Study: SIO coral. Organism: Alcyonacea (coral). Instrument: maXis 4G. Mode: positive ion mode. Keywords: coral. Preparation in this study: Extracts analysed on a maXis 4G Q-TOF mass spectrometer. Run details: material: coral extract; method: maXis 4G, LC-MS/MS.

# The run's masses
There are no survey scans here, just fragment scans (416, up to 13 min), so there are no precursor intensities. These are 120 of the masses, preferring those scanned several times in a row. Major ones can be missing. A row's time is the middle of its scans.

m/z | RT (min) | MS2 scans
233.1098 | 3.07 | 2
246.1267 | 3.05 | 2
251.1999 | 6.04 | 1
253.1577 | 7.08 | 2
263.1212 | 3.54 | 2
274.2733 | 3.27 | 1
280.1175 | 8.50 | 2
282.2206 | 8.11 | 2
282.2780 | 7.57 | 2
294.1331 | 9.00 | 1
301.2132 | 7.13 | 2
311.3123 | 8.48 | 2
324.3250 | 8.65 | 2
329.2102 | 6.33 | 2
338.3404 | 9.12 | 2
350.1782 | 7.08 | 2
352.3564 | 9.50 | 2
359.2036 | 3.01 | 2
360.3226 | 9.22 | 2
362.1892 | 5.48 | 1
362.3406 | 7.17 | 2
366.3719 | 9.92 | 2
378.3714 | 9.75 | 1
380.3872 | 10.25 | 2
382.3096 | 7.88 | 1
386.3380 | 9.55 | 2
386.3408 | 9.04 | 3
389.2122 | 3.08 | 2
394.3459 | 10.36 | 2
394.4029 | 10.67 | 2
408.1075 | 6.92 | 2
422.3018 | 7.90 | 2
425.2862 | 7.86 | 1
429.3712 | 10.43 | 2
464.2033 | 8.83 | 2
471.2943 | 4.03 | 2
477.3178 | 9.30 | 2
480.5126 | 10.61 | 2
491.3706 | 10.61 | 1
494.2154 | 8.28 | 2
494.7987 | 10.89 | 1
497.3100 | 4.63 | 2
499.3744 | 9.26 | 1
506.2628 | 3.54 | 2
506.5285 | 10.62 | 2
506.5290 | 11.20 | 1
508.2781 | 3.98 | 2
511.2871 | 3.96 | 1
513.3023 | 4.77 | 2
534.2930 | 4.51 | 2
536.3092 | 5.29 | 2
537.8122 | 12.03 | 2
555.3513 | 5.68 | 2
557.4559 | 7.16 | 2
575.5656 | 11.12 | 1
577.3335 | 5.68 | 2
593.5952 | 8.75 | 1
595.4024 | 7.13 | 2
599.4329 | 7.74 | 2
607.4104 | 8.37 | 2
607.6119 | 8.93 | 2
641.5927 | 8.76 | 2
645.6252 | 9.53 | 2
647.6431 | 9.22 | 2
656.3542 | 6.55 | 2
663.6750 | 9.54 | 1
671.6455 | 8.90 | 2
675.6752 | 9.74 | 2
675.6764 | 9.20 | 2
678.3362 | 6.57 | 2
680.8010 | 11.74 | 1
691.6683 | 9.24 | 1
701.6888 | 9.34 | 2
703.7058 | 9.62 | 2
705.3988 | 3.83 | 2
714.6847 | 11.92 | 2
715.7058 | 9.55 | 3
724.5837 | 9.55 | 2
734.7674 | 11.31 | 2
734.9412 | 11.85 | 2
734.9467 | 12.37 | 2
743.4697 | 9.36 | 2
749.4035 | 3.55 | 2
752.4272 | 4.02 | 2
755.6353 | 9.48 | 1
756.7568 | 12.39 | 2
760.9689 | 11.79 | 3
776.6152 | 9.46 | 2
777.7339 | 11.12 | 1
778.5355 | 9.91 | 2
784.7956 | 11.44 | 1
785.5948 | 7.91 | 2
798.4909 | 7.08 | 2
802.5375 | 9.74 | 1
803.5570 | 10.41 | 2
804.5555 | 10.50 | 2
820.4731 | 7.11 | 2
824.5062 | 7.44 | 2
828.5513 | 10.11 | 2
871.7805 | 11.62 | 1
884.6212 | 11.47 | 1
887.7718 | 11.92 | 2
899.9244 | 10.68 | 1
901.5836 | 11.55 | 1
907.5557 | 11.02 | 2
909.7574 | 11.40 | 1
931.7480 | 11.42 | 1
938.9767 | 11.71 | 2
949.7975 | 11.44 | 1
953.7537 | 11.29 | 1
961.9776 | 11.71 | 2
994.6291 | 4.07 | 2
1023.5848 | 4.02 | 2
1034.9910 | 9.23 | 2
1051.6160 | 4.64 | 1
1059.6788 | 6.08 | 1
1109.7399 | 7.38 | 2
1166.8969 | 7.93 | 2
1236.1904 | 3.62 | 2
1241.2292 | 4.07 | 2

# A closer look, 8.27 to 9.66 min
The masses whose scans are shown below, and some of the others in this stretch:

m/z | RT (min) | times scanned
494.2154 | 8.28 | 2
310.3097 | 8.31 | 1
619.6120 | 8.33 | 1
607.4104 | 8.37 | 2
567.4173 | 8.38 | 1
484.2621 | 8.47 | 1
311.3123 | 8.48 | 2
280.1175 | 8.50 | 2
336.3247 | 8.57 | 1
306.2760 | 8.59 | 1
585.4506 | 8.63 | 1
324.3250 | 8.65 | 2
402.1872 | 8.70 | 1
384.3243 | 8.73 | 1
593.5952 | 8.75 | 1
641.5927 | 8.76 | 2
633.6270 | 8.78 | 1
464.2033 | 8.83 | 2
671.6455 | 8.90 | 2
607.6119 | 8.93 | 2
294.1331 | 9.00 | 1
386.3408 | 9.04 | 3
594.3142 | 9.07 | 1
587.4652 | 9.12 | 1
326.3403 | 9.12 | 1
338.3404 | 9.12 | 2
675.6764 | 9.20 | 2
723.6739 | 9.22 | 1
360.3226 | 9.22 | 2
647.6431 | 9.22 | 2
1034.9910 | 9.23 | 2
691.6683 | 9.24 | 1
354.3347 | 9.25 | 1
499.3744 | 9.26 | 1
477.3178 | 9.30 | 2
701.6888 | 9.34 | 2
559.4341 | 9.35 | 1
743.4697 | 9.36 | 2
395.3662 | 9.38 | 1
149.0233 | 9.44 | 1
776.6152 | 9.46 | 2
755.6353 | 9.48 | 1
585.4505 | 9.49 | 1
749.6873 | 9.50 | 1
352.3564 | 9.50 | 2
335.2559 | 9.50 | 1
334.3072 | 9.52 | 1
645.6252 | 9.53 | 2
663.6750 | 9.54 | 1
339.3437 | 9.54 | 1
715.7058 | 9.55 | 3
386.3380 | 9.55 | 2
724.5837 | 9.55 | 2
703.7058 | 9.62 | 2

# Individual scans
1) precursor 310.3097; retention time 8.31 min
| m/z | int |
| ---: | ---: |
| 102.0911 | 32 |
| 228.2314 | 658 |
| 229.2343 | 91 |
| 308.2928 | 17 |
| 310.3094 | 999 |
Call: C20H40NO+; most likely C20H39NO as [M+H]+. No structure assigned.
Ranked candidates for C20H39NO [M+H]+: N-cyclohexyltetradecanamide, CCCCCCCCCCCCCC(=O)NC1CCCCC1, p=31% | something else, p=69%
Assigned peaks: 102.0911: C5H12NO+ | 228.2314: C14H30NO+ loss of C6H10 | 310.3094: precursor

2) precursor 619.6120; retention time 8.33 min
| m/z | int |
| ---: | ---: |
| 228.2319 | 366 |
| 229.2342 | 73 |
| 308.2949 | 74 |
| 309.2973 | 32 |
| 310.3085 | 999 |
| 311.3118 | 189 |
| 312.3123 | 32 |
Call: Comes out with scan 1, and the two masses fit one molecule, C20H39NO, as [M+H]+ there and [2M+H]+ here. So this ion is probably C40H79N2O2+.
Assigned peaks: 228.2319: C14H30NO+ | 308.2949: C20H38NO+ | 310.3085: C20H40NO+

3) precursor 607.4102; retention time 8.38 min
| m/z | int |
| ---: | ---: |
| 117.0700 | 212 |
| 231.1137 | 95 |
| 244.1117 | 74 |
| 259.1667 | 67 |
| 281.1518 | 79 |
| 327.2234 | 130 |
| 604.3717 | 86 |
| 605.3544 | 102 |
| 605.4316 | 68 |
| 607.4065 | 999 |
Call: Fragments with one fitting formula: 117.0700 C9H9+. Formula: undetermined. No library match.

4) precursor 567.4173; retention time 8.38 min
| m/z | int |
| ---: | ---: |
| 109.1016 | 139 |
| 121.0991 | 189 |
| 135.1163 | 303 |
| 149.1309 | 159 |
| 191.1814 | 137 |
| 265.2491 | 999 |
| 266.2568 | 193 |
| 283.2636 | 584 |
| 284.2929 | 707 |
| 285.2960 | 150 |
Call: Fragments with one fitting formula: 135.1163 C10H15+, 109.1016 C8H13+. Formula: undetermined. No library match.

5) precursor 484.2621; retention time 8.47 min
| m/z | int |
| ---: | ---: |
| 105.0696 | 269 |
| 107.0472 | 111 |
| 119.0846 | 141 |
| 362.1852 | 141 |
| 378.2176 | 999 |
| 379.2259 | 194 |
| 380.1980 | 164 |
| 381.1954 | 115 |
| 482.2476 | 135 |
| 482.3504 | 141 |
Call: Fragments with one fitting formula: 119.0846 C9H11+, 105.0696 C8H9+. Formula: undetermined. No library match.

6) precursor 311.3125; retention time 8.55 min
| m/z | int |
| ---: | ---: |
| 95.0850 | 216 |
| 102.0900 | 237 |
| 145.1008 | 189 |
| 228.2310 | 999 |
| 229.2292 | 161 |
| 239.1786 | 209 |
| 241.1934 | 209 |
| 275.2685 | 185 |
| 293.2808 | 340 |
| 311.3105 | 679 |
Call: Fragments with one fitting formula: 95.0850 C7H11+. Formula: undetermined. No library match.

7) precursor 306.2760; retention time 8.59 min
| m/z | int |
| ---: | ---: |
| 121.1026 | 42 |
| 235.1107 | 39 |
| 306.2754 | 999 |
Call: Best ion formula, uncertain: C18H37NNaO+. This ion alone may not settle the call.

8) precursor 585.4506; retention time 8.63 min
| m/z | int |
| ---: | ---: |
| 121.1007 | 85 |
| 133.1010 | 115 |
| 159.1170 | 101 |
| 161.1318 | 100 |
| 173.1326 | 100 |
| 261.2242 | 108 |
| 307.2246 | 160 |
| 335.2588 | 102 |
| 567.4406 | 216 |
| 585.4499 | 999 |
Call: The ion is C37H61O5+.
Assigned peaks: 121.1007: C9H13+ | 133.1010: C10H13+ | 159.1170: C12H15+ | 161.1318: C12H17+ | 173.1326: C13H17+ | 307.2246: C19H31O3+ | 335.2588: C21H35O3+ | 567.4406: C37H59O4+ loss of H2O | 585.4499: precursor

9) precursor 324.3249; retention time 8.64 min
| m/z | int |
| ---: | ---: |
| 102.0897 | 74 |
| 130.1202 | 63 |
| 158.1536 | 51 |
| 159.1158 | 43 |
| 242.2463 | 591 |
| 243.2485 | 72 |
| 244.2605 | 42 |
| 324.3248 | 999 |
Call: C21H42NO+; most likely C21H41NO as [M+H]+. No structure assigned.
Ranked candidates for C21H41NO [M+H]+: CCCCCCCCCCCCCCC(=O)NC1CCCCC1 (in silico), p=23% | something else, p=77%
Assigned peaks: 158.1536: C9H20NO+ | 242.2463: C15H32NO+ loss of C6H10 | 324.3248: precursor

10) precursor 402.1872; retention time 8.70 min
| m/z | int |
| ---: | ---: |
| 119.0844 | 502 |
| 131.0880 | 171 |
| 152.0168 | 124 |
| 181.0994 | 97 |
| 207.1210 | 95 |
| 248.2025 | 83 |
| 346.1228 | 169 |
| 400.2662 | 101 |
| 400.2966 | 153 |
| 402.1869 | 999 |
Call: Precursor loses C4H8 to 346.1228. Fragments with one fitting formula: 119.0844 C9H11+. Formula: undetermined. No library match.

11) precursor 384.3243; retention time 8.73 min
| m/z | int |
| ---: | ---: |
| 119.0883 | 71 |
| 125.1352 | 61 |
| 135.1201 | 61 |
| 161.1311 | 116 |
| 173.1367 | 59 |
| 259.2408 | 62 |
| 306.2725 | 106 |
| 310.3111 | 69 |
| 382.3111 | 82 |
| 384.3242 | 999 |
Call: Best ion formula, uncertain: C26H42NO+.

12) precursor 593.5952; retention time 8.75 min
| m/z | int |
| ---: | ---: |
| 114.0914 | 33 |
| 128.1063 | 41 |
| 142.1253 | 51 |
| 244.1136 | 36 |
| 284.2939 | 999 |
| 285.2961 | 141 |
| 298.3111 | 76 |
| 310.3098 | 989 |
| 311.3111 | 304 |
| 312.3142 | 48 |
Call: Best ion formula, uncertain: C38H77N2O2+.
Ranked candidates for C38H76N2O2 [M+H]+: CCCCCCCCCCCCCCCCCC(=O)NCCNC(=O)CCCCCCCCCCCCCCCCC, p=38% | something else, p=62%
Assigned peaks: 128.1063: C7H14NO+ | 284.2939: C18H38NO+ | 310.3098: C20H40NO+

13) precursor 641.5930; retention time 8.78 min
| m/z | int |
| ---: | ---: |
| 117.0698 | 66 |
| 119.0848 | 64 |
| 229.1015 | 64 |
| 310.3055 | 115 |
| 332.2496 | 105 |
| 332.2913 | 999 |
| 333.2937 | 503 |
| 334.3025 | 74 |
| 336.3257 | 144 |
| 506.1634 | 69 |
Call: The ion is C40H78N2NaO2+.
Assigned peaks: 117.0698: C9H9+ | 119.0848: C9H11+ | 332.2913: C20H39NNaO+ | 336.3257: C22H42NO+

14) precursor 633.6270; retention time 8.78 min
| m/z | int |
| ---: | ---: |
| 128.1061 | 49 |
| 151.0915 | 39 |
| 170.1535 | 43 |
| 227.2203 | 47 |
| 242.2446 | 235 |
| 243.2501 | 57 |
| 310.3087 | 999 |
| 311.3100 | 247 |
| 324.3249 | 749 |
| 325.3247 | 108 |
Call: Candidate ion formulas, none certain: C41H81N2O2+ 0.19. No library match.

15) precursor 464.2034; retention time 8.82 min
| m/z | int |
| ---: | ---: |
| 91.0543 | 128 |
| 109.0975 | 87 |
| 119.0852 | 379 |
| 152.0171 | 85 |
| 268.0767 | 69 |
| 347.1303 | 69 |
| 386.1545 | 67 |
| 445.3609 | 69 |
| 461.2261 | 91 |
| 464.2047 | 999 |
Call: Precursor loses C6H6 to 386.1545. Fragments with one fitting formula: 119.0852 C9H11+, 91.0543 C7H7+. Formula: undetermined. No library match.

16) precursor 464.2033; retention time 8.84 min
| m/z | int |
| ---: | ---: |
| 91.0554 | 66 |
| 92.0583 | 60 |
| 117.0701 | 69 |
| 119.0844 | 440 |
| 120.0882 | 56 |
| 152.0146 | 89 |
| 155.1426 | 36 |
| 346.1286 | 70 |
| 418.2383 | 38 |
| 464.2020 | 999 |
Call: Fragments with one fitting formula: 155.1426 C10H19O+, 119.0844 C9H11+, 117.0701 C9H9+. Formula: undetermined. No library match.

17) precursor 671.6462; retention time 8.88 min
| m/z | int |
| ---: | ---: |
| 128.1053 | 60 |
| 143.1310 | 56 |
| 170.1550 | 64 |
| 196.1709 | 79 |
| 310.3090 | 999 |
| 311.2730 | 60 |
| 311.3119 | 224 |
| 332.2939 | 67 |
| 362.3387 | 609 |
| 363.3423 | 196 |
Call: Candidate ion formulas, none certain: C44H83N2O2+ 0.16. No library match.

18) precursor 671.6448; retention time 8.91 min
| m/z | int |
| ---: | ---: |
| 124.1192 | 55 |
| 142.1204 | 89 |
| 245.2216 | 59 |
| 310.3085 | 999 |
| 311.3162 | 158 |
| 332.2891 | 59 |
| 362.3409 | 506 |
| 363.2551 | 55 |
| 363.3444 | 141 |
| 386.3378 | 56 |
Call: Candidate ion formulas, none certain: C44H83N2O2+ 0.69. Under C44H83N2O2+: assigned product ions: 362.3409 C24H44NO+, 310.3085 C20H40NO+, 245.2216 C13H29N2O2+. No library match.

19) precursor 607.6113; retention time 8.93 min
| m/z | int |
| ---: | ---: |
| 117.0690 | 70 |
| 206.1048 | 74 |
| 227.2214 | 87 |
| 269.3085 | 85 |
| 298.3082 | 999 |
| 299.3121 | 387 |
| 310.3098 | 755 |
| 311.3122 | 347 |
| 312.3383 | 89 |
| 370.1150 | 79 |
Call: Fragments with one fitting formula: 117.0690 C9H9+. Formula: undetermined. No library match.

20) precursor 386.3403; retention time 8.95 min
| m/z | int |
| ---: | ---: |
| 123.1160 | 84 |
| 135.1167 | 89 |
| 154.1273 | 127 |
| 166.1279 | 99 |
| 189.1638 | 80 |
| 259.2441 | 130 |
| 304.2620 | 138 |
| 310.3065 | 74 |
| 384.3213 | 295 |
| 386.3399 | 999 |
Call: Best ion formula, uncertain: C26H44NO+. A better scan would help confirm this.

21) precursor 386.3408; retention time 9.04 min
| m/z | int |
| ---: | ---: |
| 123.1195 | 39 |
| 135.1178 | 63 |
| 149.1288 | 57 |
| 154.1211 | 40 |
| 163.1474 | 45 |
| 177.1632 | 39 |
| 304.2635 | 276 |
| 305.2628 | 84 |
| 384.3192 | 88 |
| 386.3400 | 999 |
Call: Best ion formula, uncertain: C26H44NO+.

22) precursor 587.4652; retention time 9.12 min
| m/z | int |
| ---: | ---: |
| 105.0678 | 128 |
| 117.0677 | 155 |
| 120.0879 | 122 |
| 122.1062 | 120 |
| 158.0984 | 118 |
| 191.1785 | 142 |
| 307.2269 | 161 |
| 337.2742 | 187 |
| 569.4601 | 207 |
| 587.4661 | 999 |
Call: The ion is C37H63O5+.

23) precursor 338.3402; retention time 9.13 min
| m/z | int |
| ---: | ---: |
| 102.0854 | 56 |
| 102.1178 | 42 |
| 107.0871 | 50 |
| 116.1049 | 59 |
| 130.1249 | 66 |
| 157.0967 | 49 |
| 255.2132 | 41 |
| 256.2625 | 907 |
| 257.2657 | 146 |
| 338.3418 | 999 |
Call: Candidate ion formulas, none certain: C22H44NO+ 0.12. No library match.

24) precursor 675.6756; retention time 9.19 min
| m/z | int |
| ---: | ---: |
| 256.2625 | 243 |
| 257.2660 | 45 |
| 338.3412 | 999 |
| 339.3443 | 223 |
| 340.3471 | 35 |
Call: The ion is C44H87N2O2+.
Assigned peaks: 256.2625: C16H34NO+ | 338.3412: C22H44NO+

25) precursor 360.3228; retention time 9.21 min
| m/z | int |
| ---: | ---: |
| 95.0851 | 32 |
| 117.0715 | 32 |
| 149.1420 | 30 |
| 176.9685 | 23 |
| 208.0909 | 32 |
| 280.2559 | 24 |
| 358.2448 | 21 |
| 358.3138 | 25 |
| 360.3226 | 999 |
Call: The ion is C22H43NNaO+. This ion alone may not settle the call.

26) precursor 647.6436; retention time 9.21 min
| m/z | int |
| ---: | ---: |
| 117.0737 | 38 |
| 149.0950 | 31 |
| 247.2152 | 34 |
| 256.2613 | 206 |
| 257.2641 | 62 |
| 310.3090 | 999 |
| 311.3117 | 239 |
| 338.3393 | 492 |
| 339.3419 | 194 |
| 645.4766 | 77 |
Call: Best ion formula, uncertain: C42H83N2O2+.
Assigned peaks: 256.2613: C16H34NO+ | 310.3090: C20H40NO+ | 338.3393: C22H44NO+

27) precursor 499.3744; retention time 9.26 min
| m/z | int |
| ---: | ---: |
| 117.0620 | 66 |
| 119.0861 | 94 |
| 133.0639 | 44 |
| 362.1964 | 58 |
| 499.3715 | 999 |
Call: Best ion formula, uncertain: C30H52NaO4+.
Assigned peaks: 119.0861: C9H11+ | 133.0639: C9H9O+ | 499.3715: precursor

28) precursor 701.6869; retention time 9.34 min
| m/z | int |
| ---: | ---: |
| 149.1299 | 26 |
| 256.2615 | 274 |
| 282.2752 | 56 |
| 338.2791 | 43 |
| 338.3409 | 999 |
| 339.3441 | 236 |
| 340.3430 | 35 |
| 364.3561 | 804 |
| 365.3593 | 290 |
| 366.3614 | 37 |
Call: Candidate ion formulas, none certain: C46H89N2O2+ 0.13. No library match.

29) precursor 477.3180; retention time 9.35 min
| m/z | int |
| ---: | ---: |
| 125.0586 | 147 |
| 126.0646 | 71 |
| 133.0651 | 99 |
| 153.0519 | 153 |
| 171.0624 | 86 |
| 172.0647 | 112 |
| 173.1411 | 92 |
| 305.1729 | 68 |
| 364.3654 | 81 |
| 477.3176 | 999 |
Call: C26H46NaO6+; most likely C26H46O6 as [M+Na]+. No structure assigned. A better scan would help confirm this.
Assigned peaks: 125.0586: C7H9O2+ | 133.0651: C9H9O+ | 153.0519: C6H10NaO3+ | 171.0624: C6H12NaO4+ | 305.1729: C16H26NaO4+ | 477.3176: precursor

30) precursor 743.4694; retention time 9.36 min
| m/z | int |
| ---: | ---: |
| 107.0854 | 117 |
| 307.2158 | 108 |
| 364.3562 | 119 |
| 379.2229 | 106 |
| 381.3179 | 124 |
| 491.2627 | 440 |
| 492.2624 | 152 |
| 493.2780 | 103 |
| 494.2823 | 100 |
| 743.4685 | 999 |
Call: Fragments with one fitting formula: 107.0854 C8H11+. Formula: undetermined. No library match.

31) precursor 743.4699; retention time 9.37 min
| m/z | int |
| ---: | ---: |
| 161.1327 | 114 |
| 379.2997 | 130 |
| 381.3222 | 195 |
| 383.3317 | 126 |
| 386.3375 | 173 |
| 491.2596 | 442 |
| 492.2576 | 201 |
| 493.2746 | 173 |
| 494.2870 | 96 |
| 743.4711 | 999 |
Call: Fragments with one fitting formula: 161.1327 C12H17+. Formula: undetermined. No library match.

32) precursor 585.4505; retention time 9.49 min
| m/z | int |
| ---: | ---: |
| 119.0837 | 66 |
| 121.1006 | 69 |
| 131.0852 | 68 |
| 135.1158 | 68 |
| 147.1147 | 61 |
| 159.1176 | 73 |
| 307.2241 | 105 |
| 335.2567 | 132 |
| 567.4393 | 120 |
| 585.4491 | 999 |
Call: Best ion formula, uncertain: C37H61O5+.
Assigned peaks: 121.1006: C9H13+ | 131.0852: C10H11+ | 135.1158: C10H15+ | 335.2567: C21H35O3+ | 567.4393: C37H59O4+ loss of H2O | 585.4491: precursor

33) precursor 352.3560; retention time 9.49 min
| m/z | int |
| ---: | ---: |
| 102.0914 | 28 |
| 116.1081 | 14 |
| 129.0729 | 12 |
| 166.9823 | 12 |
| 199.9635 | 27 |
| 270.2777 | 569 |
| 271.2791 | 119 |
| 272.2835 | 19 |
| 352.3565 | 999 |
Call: C23H46NO+; most likely C23H45NO as [M+H]+. No structure assigned.
Ranked candidates for C23H45NO [M+H]+: N-cyclohexylheptadecanamide, CCCCCCCCCCCCCCCCC(=O)NC1CCCCC1, p=17% | CCCCCCCCCCCCCCCC(=O)N(C)C1CCCCC1 (in silico), p=4% | something else, p=79%
Assigned peaks: 102.0914: C5H12NO+ | 270.2777: C17H36NO+ loss of C6H10 | 352.3565: precursor

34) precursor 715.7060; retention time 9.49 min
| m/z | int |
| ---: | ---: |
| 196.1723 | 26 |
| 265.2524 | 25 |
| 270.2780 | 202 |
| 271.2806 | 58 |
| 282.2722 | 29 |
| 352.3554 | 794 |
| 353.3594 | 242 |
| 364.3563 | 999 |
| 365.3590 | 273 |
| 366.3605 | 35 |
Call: Candidate ion formulas, none certain: C47H91N2O2+ 0.73. Under C47H91N2O2+: assigned ions: 364.3563 C24H46NO+, 352.3554 C23H46NO+, 270.2780 C17H36NO+. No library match.

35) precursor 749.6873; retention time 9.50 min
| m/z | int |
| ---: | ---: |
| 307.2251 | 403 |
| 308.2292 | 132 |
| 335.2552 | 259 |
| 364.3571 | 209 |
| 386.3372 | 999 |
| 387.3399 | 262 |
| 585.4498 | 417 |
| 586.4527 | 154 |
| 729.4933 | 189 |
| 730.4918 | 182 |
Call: Formula: undetermined. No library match.

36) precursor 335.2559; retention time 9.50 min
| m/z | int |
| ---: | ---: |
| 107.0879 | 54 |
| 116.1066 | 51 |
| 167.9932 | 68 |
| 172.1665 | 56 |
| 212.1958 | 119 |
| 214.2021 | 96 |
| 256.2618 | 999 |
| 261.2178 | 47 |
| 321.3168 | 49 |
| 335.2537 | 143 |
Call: Best ion formula, uncertain: C21H35O3+. Possibly formed in the source.

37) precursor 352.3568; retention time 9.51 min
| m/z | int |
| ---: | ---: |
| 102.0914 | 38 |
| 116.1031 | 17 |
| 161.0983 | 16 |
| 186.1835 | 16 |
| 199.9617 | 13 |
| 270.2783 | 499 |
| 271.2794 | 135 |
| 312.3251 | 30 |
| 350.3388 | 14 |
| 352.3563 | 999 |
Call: C23H46NO+; most likely C23H45NO as [M+H]+. No structure assigned.
Ranked candidates for C23H45NO [M+H]+: N-cyclohexylheptadecanamide, CCCCCCCCCCCCCCCCC(=O)NC1CCCCC1, p=17% | CCCCCCCCCCCCCCCC(=O)N(C)C1CCCCC1 (in silico), p=4% | something else, p=79%
Assigned peaks: 102.0914: C5H12NO+ | 270.2783: C17H36NO+ loss of C6H10 | 312.3251: C20H42NO+ loss of C3H4 | 352.3563: precursor

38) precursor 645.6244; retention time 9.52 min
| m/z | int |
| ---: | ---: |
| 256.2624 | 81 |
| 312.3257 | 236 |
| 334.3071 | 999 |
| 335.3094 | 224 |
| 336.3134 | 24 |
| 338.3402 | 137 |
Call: Best ion formula, uncertain: C40H82N2NaO2+.
Assigned peaks: 256.2624: C16H34NO+ | 312.3257: C20H42NO+ | 334.3071: C20H41NNaO+ | 338.3402: C22H44NO+

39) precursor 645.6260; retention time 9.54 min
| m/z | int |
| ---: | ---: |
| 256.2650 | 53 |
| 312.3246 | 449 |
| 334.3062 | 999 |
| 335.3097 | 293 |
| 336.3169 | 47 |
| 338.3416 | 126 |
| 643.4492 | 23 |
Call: Best ion formula, uncertain: C40H82N2NaO2+. Class: Fatty Acyls.
Assigned peaks: 312.3246: C20H42NO+ | 334.3062: C20H41NNaO+ | 338.3416: C22H44NO+

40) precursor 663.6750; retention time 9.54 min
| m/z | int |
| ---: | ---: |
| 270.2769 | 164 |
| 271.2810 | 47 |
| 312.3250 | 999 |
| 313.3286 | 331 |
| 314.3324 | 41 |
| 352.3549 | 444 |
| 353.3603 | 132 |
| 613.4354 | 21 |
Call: Best ion formula, uncertain: C43H87N2O2+.
Assigned peaks: 270.2769: C17H36NO+ | 312.3250: C20H42NO+ | 352.3549: C23H46NO+

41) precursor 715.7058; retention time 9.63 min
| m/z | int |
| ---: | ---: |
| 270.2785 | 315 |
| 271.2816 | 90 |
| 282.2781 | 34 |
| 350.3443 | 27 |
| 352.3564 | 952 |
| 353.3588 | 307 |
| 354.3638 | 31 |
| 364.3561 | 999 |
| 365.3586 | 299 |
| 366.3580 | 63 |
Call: Candidate ion formulas, none certain: C47H91N2O2+ 0.71. Under C47H91N2O2+: assigned product ions: 364.3561 C24H46NO+, 352.3564 C23H46NO+, 270.2785 C17H36NO+. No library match.

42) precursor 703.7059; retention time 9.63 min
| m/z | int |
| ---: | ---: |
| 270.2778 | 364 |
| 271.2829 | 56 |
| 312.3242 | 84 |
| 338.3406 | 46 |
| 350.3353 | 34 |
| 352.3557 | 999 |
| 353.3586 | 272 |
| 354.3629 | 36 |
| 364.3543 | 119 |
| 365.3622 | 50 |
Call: The ion at 352.3557 would be the monomer if this is a proton-bound dimer. Candidate ion formulas, none certain: C46H91N2O2+ 0.62. If right, neutral C46H90N2O2, [M+H]+. Under C46H91N2O2+: assigned product ions: 364.3543 C24H46NO+, 352.3557 C23H46NO+, 338.3406 C22H44NO+, 312.3242 C20H42NO+, 270.2778 C17H36NO+. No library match.

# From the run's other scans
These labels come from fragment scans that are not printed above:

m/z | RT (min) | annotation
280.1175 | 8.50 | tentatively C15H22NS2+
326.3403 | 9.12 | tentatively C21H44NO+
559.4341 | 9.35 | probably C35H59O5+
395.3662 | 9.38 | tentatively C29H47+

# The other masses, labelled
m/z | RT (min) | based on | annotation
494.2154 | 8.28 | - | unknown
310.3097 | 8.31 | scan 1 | probably C20H39NO [M+H]+
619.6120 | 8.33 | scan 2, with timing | probably [2M+H]+ of the molecule that gives 310.3097 (C20H39NO)
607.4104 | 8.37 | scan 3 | unknown
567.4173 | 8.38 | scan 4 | unknown
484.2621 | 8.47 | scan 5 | unknown
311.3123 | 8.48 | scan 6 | unknown
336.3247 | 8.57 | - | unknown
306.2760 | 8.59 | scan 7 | tentatively C18H37NNaO+
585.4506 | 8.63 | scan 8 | C37H61O5+
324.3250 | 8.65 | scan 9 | probably C21H41NO [M+H]+
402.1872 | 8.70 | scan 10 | unknown
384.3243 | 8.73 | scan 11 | tentatively C26H42NO+
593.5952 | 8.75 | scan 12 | tentatively C38H77N2O2+
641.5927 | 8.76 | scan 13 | C40H78N2NaO2+
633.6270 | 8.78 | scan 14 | unknown
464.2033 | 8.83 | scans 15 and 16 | unknown
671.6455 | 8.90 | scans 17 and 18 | unknown
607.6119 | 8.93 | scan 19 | unknown
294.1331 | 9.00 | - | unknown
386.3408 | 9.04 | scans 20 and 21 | tentatively C26H44NO+
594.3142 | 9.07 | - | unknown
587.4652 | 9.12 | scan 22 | probably C37H63O5+
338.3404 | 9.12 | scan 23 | unknown
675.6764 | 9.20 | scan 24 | C44H87N2O2+
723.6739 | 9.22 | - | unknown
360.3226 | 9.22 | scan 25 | probably C22H43NNaO+
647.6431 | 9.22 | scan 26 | tentatively C42H83N2O2+
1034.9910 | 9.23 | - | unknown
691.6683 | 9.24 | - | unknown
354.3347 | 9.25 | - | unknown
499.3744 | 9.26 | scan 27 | tentatively C30H52NaO4+
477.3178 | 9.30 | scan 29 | probably C26H46O6 [M+Na]+
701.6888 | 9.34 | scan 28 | unknown
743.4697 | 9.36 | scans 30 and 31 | unknown
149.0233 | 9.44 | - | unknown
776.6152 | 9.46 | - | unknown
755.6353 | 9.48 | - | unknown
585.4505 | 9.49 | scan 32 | tentatively C37H61O5+
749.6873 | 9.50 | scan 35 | unknown
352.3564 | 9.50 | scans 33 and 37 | probably C23H45NO [M+H]+
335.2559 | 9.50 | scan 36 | tentatively C21H35O3+
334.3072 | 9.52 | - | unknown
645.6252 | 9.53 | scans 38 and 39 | tentatively C40H82N2NaO2+
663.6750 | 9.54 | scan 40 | tentatively C43H87N2O2+
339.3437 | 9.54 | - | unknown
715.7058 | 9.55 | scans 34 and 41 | unknown
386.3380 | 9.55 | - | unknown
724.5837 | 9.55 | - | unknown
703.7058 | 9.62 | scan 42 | unknown

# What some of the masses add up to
- At 8.31 min, 2 masses probably come from one molecule, C20H39NO: 310.3097 [M+H]+ and 619.6120 [2M+H]+.